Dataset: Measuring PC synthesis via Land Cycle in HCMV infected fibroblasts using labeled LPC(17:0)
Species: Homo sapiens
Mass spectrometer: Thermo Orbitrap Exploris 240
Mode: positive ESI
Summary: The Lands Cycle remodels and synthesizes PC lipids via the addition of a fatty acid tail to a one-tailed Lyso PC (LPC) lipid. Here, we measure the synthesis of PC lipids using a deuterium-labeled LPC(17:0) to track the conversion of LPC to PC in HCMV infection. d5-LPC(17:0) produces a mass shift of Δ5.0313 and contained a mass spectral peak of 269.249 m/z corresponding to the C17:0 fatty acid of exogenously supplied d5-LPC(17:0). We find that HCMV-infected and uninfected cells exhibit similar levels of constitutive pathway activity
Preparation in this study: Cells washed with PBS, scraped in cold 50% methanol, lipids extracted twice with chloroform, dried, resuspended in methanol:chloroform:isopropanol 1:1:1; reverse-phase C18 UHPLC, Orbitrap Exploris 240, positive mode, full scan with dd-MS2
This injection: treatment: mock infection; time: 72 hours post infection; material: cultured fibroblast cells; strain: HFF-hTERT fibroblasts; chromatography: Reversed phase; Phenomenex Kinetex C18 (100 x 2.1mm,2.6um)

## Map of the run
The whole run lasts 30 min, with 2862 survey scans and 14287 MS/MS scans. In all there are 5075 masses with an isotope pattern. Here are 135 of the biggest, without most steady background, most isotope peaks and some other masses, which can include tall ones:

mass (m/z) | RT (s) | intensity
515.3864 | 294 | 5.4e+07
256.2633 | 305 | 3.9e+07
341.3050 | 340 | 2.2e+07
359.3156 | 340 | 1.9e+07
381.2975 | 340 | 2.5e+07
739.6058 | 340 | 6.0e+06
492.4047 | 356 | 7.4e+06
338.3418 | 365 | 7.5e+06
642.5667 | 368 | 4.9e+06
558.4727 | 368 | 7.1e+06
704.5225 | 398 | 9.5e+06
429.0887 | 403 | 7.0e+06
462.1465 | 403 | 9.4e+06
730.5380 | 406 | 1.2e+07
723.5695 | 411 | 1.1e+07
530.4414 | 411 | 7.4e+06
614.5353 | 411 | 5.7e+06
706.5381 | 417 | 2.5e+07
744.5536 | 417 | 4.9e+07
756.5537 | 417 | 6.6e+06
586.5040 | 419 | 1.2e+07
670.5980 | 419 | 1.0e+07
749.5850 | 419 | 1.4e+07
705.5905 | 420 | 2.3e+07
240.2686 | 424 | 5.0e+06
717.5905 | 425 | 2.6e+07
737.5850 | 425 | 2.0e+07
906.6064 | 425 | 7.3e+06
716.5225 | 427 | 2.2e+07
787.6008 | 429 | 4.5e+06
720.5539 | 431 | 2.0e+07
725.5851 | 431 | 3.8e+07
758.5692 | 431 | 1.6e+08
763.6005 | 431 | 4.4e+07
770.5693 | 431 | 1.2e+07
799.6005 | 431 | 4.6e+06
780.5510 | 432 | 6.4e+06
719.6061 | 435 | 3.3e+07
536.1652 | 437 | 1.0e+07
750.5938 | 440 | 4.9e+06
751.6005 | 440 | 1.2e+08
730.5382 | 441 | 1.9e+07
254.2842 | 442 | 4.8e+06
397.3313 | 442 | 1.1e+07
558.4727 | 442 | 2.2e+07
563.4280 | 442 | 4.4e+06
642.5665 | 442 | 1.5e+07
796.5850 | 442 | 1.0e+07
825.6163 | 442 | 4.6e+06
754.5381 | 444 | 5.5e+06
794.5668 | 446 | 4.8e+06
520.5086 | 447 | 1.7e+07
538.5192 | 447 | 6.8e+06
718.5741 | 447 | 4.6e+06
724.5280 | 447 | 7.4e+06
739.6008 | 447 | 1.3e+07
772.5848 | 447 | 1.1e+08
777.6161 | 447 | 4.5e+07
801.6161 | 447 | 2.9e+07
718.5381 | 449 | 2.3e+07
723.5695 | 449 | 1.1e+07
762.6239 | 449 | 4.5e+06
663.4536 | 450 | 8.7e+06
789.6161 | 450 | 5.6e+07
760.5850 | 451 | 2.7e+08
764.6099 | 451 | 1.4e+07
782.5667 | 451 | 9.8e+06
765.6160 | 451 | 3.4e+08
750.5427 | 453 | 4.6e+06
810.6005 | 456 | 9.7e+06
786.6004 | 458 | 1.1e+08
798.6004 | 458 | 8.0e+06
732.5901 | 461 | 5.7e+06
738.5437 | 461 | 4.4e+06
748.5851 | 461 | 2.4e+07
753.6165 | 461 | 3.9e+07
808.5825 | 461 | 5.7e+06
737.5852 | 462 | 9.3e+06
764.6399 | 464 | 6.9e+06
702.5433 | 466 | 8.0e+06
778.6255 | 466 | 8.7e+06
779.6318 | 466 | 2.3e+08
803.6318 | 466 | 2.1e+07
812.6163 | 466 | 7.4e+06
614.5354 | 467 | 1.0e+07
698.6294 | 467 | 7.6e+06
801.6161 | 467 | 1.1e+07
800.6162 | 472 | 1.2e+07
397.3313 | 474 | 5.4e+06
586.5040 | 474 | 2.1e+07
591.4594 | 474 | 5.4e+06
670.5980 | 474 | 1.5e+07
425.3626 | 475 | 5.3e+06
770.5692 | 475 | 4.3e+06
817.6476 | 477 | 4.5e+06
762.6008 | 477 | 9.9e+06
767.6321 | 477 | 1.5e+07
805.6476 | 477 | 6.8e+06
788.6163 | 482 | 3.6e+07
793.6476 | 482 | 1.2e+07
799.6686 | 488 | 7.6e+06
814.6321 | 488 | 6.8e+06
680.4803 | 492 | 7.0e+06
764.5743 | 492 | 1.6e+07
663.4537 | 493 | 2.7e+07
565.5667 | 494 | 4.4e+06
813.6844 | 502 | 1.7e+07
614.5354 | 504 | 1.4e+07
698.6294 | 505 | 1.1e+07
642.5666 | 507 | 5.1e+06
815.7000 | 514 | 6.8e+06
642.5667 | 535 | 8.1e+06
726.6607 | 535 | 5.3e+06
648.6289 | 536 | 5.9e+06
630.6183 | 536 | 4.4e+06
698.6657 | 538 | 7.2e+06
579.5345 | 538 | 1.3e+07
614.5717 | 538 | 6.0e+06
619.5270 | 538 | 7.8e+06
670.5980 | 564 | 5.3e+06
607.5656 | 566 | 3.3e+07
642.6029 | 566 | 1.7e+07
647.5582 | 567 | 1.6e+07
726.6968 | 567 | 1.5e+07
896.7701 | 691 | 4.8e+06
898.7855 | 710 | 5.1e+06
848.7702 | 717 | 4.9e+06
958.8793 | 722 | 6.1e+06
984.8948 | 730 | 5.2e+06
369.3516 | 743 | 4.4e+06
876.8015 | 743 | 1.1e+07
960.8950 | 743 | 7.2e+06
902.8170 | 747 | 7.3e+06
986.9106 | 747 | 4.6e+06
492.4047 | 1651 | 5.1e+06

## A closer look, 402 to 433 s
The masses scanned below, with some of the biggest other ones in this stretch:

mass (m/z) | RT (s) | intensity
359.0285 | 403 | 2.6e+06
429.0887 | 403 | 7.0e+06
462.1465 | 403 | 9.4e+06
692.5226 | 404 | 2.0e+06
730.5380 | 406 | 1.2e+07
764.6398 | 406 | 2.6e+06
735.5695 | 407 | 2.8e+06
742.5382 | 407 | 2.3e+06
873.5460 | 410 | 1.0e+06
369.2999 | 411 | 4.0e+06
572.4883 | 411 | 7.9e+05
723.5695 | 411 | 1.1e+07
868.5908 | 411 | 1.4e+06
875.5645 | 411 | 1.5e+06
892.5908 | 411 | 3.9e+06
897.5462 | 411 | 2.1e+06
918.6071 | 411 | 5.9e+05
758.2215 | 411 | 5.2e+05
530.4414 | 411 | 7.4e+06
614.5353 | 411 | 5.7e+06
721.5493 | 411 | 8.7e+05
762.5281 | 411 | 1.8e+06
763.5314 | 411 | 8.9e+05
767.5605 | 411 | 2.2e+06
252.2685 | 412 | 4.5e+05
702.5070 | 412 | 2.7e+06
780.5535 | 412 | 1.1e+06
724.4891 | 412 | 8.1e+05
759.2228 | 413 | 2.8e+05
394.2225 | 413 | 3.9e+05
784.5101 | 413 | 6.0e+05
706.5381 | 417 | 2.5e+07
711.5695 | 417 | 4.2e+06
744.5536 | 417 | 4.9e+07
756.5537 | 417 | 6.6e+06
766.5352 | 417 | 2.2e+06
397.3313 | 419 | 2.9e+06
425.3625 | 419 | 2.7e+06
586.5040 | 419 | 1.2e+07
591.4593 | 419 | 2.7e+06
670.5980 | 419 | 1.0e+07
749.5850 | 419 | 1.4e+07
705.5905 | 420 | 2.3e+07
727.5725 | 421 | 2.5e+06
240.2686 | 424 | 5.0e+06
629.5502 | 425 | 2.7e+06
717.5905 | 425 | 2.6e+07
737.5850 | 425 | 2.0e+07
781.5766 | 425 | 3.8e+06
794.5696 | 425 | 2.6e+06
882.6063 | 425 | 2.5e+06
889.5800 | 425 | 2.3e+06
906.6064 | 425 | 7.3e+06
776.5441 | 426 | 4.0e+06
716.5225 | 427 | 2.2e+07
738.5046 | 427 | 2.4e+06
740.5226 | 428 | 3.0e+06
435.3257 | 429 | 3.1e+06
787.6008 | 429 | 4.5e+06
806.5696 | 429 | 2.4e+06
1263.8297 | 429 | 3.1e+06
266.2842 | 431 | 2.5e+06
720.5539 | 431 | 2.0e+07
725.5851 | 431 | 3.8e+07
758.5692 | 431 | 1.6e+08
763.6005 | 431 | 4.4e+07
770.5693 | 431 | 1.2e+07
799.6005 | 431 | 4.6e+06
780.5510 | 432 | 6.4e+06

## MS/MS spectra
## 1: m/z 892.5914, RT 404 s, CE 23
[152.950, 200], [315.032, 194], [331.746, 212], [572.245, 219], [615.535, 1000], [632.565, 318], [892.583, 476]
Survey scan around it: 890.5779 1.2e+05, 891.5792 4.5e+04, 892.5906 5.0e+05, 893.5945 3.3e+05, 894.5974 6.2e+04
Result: Ion formula probably C46H87NO13P+. This ion alone may not settle the call.
Peak assignments:
  m/z 892.583 C46H87NO13P+ (precursor)
  m/z 615.535 C40H71O4+
  m/z 572.245 C23H43NO13P+
  m/z 315.032 C5H16O13P+

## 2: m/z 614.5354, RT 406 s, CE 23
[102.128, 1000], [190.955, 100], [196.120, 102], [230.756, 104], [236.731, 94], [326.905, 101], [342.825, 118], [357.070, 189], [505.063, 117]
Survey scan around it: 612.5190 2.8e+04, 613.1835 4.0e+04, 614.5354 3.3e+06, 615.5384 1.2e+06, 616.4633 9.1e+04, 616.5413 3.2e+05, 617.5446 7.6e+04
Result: Ion formula probably C36H72NO6+. This scan alone may not settle the call.

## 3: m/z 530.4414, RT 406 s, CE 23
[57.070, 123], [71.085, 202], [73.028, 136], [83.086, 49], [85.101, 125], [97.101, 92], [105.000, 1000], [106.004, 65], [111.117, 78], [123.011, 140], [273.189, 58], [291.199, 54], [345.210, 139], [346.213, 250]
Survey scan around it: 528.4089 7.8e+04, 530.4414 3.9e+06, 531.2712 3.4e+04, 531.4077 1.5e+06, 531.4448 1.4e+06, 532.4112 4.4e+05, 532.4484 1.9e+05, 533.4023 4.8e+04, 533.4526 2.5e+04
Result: The ion is C30H60NO6+. This scan alone may not settle the call. Some main peaks are unassigned, so the spectrum may be mixed.

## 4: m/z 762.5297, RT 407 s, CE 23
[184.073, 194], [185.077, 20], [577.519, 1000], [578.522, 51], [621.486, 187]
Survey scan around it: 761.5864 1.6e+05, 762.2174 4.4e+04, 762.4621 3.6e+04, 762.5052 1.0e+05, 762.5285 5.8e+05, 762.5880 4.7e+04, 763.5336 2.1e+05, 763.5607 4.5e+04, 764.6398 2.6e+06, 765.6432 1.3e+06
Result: Lipid: PS 34:1 (C40H76NO10P, [M+H]+). Sum composition; the individual chains are not resolved.
Peak assignments:
  m/z 621.486 C34H70O7P+
  m/z 577.519 C37H69O4+

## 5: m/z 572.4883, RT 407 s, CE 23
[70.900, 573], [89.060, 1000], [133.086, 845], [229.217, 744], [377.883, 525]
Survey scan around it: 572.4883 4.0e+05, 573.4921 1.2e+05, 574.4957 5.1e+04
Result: The ion is C33H66NO6+.
Peak assignments:
  m/z 229.217 C14H29O2+

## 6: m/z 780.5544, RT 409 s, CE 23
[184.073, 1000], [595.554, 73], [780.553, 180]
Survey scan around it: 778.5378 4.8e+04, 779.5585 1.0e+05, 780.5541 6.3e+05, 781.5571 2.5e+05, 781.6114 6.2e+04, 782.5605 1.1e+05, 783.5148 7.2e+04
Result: Lipid PC 36:5 (C44H78NO8P, [M+H]+); chains and positions are not fixed.
Peak assignments:
  m/z 184.073 C5H15NO4P+

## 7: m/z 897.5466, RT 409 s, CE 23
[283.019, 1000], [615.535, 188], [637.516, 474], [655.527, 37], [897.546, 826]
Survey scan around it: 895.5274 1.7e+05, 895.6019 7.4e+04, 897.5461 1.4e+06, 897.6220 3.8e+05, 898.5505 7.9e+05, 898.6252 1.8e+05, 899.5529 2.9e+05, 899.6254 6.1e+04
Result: Likely formula C46H83O13P ([M+Na]+, ion C46H83NaO13P+).
Peak assignments:
  m/z 897.546 C46H83NaO13P+ (precursor)
  m/z 615.535 C40H71O4+
  m/z 283.019 C6H13NaO9P+

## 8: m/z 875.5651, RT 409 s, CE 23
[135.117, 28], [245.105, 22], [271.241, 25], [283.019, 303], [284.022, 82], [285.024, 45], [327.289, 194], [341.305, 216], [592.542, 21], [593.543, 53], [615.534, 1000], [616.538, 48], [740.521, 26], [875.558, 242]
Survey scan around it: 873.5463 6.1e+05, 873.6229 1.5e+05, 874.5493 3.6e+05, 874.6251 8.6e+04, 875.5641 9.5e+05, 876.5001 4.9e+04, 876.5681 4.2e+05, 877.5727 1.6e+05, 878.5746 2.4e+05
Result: Appears at about the same time as scan 7, and together they fit one molecule, C46H83O13P, as [M+Na]+ there and [M+H]+ here. The ion is then C46H84O13P+.
Peak assignments:
  m/z 875.558 C46H84O13P+ (precursor)
  m/z 615.534 C40H71O4+
  m/z 341.305 C21H41O3+
  m/z 327.289 C20H39O3+

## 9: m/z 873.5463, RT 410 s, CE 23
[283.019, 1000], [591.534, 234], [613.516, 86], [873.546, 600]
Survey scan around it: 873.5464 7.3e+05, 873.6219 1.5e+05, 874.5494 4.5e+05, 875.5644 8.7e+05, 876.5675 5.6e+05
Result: Likely formula C44H83O13P ([M+Na]+, ion C44H83NaO13P+).
Peak assignments:
  m/z 873.546 C44H83NaO13P+ (precursor)
  m/z 613.516 C38H70NaO4+
  m/z 591.534 C38H71O4+
  m/z 283.019 C6H13NaO9P+

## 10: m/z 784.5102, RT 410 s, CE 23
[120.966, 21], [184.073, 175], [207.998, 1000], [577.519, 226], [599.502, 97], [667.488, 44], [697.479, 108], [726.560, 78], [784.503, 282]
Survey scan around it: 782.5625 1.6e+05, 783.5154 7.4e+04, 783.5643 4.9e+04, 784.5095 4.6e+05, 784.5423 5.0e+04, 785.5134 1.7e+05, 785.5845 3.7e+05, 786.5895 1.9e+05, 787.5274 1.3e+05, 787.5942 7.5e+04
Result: Comes out with scan 4, and together they fit one molecule, C40H76NO10P, as [M+H]+ there and [M+Na]+ here. That would make the ion C40H76NNaO10P+.
Peak assignments:
  m/z 784.503 C40H76NNaO10P+ (precursor)
  m/z 577.519 C37H69O4+
  m/z 207.998 C3H8NNaO6P+

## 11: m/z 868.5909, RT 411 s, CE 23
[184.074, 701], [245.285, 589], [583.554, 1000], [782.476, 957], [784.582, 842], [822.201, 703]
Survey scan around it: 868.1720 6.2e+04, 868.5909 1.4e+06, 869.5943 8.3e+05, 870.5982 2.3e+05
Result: Comes out with scan 9, and together they fit one molecule, C44H83O13P, as [M+Na]+ there and [M+NH4]+ here. So this ion is probably C44H87NO13P+.
Peak assignments:
  m/z 184.074 C5H15NO4P+

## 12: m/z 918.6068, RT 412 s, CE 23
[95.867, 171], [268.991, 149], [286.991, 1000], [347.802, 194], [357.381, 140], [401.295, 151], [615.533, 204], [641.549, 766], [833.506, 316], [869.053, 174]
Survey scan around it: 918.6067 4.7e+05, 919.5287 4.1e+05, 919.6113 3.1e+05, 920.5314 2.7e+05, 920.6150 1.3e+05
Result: Level 4: C48H89NO13P+.
Peak assignments:
  m/z 833.506 C42H76NO13P+•
  m/z 641.549 C42H73O4+
  m/z 615.533 C40H71O4+
  m/z 286.991 C9H5NO10+•

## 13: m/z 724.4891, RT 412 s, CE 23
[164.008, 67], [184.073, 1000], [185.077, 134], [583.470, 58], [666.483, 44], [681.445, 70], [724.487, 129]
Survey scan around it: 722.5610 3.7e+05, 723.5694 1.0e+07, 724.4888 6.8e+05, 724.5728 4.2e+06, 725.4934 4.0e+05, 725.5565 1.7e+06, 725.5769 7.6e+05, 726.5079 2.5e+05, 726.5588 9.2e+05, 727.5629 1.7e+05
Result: The ion is C38H72NNaO8P+.
Peak assignments:
  m/z 724.487 C38H72NNaO8P+ (precursor)
  m/z 681.445 C36H67NaO8P+ (loss of C2H5N)
  m/z 666.483 C36H70NNaO6P+ (loss of C2H2O2)
  m/z 164.008 C2H8NNaO4P+

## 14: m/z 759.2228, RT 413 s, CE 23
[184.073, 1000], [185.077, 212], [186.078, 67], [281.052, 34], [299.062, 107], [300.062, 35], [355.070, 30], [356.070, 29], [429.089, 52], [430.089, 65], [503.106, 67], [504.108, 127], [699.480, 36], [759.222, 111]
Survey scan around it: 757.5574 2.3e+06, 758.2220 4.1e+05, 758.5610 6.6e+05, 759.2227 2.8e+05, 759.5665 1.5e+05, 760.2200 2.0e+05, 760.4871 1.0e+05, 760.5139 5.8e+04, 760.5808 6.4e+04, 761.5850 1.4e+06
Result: No confident formula. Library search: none. The spectrum may be mixed.

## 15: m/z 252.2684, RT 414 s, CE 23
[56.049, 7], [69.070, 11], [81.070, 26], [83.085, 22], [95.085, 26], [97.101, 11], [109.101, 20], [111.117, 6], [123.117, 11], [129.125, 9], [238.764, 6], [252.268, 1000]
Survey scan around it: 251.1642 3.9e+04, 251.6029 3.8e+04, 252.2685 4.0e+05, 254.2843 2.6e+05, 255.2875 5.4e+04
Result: The ion is C17H34N+.
Peak assignments:
  m/z 252.268 C17H34N+ (precursor)
  m/z 123.117 C9H15+
  m/z 111.117 C8H15+
  m/z 109.101 C8H13+
  m/z 97.101 C7H13+
  m/z 95.085 C7H11+
  m/z 83.085 C6H11+
  m/z 81.070 C6H9+
  m/z 69.070 C5H9+
  m/z 56.049 C3H6N+

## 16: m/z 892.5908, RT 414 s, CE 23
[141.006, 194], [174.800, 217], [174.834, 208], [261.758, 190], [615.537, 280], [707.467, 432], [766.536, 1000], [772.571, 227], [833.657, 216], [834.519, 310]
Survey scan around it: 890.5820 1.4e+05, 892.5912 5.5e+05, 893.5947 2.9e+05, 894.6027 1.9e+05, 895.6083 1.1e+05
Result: Comes out with scan 7, and together they fit one molecule, C46H83O13P, as [M+Na]+ there and [M+NH4]+ here. Without that clue: Probably PI 35:1, C44H83O13P, as [M+CH3CN+H]+. This ion alone may not settle the call.
Peak assignments:
  m/z 772.571 C39H83NO11P+
  m/z 766.536 C43H77NO8P+
  m/z 615.537 C43H69NO+•
  m/z 141.006 C5H3NO4+•

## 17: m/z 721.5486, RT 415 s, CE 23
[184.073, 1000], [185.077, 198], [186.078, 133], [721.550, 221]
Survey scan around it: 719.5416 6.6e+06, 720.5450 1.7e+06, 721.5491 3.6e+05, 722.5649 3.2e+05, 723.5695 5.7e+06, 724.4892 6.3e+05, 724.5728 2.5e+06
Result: The ion is C38H78N2O8P+. This ion alone may not settle the call.
Peak assignments:
  m/z 721.550 C38H78N2O8P+ (precursor)
  m/z 184.073 C5H15NO4P+

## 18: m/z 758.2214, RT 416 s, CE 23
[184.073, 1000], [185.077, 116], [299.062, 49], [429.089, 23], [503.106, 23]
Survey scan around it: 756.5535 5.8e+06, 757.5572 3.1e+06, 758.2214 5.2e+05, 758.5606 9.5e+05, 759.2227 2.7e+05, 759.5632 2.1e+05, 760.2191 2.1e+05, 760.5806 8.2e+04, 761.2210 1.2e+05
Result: Likely siloxane background ion. This scan alone may not settle the call. The spectrum may be mixed.

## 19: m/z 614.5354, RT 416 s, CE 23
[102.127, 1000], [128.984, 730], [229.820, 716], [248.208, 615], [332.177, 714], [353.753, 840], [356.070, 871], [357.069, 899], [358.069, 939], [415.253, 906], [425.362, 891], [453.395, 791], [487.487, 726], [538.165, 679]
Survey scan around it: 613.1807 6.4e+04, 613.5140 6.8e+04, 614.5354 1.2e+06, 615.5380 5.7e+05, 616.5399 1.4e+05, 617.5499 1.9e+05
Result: Ion formula probably C36H72NO6+. Some main peaks are unassigned, so the spectrum may be mixed.

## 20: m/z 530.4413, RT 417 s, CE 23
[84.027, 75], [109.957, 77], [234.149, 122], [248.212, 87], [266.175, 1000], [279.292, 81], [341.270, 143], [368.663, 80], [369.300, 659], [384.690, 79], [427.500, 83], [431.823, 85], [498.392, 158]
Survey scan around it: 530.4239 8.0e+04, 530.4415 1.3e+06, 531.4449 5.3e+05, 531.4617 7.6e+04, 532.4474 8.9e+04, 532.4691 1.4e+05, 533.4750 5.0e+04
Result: Ion formula probably C30H60NO6+.
Peak assignments:
  m/z 369.300 C22H41O4+
  m/z 266.175 C15H24NO3+
  m/z 234.149 C14H20NO2+

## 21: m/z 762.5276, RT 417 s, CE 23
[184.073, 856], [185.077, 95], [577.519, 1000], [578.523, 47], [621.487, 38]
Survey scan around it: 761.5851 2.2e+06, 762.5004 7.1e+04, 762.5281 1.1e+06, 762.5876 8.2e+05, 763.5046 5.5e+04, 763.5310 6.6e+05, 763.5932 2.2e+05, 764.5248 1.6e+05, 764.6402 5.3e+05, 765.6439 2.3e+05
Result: Fragments are those of a phosphatidylserine. Mass fits PS 34:1, C40H76NO10P, as [M+H]+. Only the total of carbons and double bonds is known.
Peak assignments:
  m/z 577.519 C37H69O4+

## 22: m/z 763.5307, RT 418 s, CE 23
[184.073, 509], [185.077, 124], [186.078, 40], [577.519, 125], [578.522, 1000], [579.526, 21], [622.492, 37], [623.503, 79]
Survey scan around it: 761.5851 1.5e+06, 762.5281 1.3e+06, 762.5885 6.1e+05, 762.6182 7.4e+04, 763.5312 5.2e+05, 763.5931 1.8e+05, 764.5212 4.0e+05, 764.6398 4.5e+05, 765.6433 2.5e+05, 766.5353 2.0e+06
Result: The ion is C40H77NO10P+. What was isolated is the M+1 isotope of that ion.

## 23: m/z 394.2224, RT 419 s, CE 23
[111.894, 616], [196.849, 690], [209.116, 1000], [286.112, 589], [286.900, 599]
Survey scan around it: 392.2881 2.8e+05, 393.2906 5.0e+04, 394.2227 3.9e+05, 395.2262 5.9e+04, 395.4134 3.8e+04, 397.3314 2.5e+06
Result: Ion formula probably C21H32NO6+.

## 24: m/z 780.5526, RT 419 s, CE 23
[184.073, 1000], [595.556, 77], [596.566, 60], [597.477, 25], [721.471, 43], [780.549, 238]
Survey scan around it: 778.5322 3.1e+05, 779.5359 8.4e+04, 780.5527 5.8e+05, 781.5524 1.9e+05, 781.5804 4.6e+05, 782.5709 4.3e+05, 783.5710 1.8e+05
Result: Ion formula probably C42H80NNaO8P+. This ion alone may not settle the call.

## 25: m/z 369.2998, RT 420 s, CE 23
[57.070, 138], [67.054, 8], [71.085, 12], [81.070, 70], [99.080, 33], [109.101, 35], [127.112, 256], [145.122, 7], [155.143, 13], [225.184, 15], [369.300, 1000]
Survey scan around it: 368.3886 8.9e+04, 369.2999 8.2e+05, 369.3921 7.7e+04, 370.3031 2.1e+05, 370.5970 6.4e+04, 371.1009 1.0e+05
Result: Appears at about the same time as scan 20, which has this ion among its fragments, so it may be a piece broken off in the ion source. Without that clue: The ion is C22H41O4+. Likely class: Fatty Acyls. May be an in-source fragment.
Peak assignments:
  m/z 369.300 C22H41O4+ (precursor)
  m/z 225.184 C14H25O2+
  m/z 155.143 C10H19O+
  m/z 127.112 C8H15O+
  m/z 109.101 C8H13+
  m/z 99.080 C6H11O+
  m/z 81.070 C6H9+
  m/z 71.085 C5H11+
  m/z 57.070 C4H9+

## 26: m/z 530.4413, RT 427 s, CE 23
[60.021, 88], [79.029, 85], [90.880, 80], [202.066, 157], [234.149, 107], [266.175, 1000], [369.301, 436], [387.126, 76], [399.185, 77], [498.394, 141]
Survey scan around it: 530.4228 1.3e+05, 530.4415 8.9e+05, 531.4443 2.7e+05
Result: Ion formula probably C30H60NO6+.
Peak assignments:
  m/z 369.301 C22H41O4+
  m/z 266.175 C15H24NO3+
  m/z 234.149 C14H20NO2+

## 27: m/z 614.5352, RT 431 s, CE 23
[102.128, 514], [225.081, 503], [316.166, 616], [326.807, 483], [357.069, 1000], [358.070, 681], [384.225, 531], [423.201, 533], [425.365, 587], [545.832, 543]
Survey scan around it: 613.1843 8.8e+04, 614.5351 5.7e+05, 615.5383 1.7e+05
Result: Ion formula probably C36H72NO6+. This scan alone may not settle the call.

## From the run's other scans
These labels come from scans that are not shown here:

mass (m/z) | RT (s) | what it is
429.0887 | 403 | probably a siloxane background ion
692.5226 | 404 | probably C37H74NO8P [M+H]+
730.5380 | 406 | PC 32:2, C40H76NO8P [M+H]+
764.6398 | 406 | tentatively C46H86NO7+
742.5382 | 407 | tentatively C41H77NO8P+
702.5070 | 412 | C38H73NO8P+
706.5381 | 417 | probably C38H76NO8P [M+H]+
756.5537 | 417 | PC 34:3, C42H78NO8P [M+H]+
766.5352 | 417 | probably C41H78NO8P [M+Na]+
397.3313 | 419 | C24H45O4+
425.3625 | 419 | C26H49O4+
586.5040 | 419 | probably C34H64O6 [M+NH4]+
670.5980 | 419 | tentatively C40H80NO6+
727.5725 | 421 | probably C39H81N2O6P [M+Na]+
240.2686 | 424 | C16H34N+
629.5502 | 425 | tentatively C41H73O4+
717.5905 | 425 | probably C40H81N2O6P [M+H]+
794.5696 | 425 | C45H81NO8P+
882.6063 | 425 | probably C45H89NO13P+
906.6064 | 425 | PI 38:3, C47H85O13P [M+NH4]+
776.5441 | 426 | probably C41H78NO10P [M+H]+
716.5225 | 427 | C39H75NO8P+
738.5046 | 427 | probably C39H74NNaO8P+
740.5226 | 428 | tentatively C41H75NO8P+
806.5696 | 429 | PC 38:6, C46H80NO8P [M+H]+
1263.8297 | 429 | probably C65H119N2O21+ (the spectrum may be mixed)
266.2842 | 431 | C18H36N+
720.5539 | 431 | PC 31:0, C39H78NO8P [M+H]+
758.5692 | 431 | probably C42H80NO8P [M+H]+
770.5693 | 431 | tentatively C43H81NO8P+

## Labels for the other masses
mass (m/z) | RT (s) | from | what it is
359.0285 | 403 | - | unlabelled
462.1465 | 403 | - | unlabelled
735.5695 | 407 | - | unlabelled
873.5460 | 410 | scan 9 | probably C44H83O13P [M+Na]+
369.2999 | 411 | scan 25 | C22H41O4+
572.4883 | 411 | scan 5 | C33H66NO6+
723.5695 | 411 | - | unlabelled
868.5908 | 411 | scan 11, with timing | probably [M+NH4]+ of the molecule that gives 873.5460 (C44H83O13P)
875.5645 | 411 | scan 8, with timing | probably [M+H]+ of the molecule that gives 897.5462 (C46H83O13P)
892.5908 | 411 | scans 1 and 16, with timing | likely PI 35:1, C44H83O13P [M+CH3CN+H]+, though it may just be [M+NH4]+ of the molecule that gives 897.5462 (C46H83O13P)
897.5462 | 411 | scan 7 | probably C46H83O13P [M+Na]+
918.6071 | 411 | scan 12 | C48H89NO13P+
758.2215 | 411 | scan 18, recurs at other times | probably a siloxane background ion (perhaps background, or a peak's tail)
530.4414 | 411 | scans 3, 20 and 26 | probably C30H60NO6+ (the spectrum may be mixed)
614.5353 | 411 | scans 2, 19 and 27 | tentatively C36H72NO6+
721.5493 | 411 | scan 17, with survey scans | probably an isotope peak of 718.5380, and not the ion that its scan alone suggests
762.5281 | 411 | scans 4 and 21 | PS 34:1, C40H76NO10P [M+H]+
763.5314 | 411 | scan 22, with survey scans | probably an isotope peak of 762.5281
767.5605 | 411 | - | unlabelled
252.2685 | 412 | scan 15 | C17H34N+
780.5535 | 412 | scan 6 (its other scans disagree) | PC 36:5, C44H78NO8P [M+H]+
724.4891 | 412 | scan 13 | C38H72NNaO8P+
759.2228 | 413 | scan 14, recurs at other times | unlabelled (perhaps background, or a peak's tail)
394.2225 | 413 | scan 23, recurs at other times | tentatively C21H32NO6+ (perhaps background, or a peak's tail)
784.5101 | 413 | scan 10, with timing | probably [M+Na]+ of the molecule that gives 762.5281 (PS 34:1)
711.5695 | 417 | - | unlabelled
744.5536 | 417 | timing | probably [M+H]+ of the molecule that gives 766.5352 (C41H78NO8P)
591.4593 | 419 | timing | probably [M+Na]+ of the molecule that gives 586.5040 (C34H64O6)
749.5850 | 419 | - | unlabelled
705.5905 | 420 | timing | probably [M+H]+ of the molecule that gives 727.5725 (C39H81N2O6P)
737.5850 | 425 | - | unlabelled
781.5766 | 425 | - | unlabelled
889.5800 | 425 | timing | probably [M+H]+ of the molecule that gives 906.6064 (PI 38:3)
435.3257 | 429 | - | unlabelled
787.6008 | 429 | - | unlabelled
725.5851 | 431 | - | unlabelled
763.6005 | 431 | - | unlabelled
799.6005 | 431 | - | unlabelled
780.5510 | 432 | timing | probably [M+Na]+ of the molecule that gives 758.5692 (C42H80NO8P)

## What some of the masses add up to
- At 410 s, 2 masses probably come from one molecule, C44H83O13P: 873.5460 [M+Na]+ and 868.5908 [M+NH4]+.
- At 411 s, 2 masses probably come from one molecule, C46H83O13P: 897.5462 [M+Na]+ and 875.5645 [M+H]+.
- At 411 s, 2 masses probably come from one molecule, PS 34:1 (C40H76NO10P): 762.5281 [M+H]+ and 784.5101 [M+Na]+.
- At 417 s, 2 masses probably come from one molecule, C41H78NO8P: 766.5352 [M+Na]+ and 744.5536 [M+H]+.
- At 419 s, 2 masses probably come from one molecule, C34H64O6: 586.5040 [M+NH4]+ and 591.4593 [M+Na]+.
- At 421 s, 2 masses probably come from one molecule, C39H81N2O6P: 727.5725 [M+Na]+ and 705.5905 [M+H]+.
- At 425 s, 2 masses probably come from one molecule, PI 38:3 (C47H85O13P): 906.6064 [M+NH4]+ and 889.5800 [M+H]+.
- At 431 s, 2 masses probably come from one molecule, C42H80NO8P: 758.5692 [M+H]+ and 780.5510 [M+Na]+.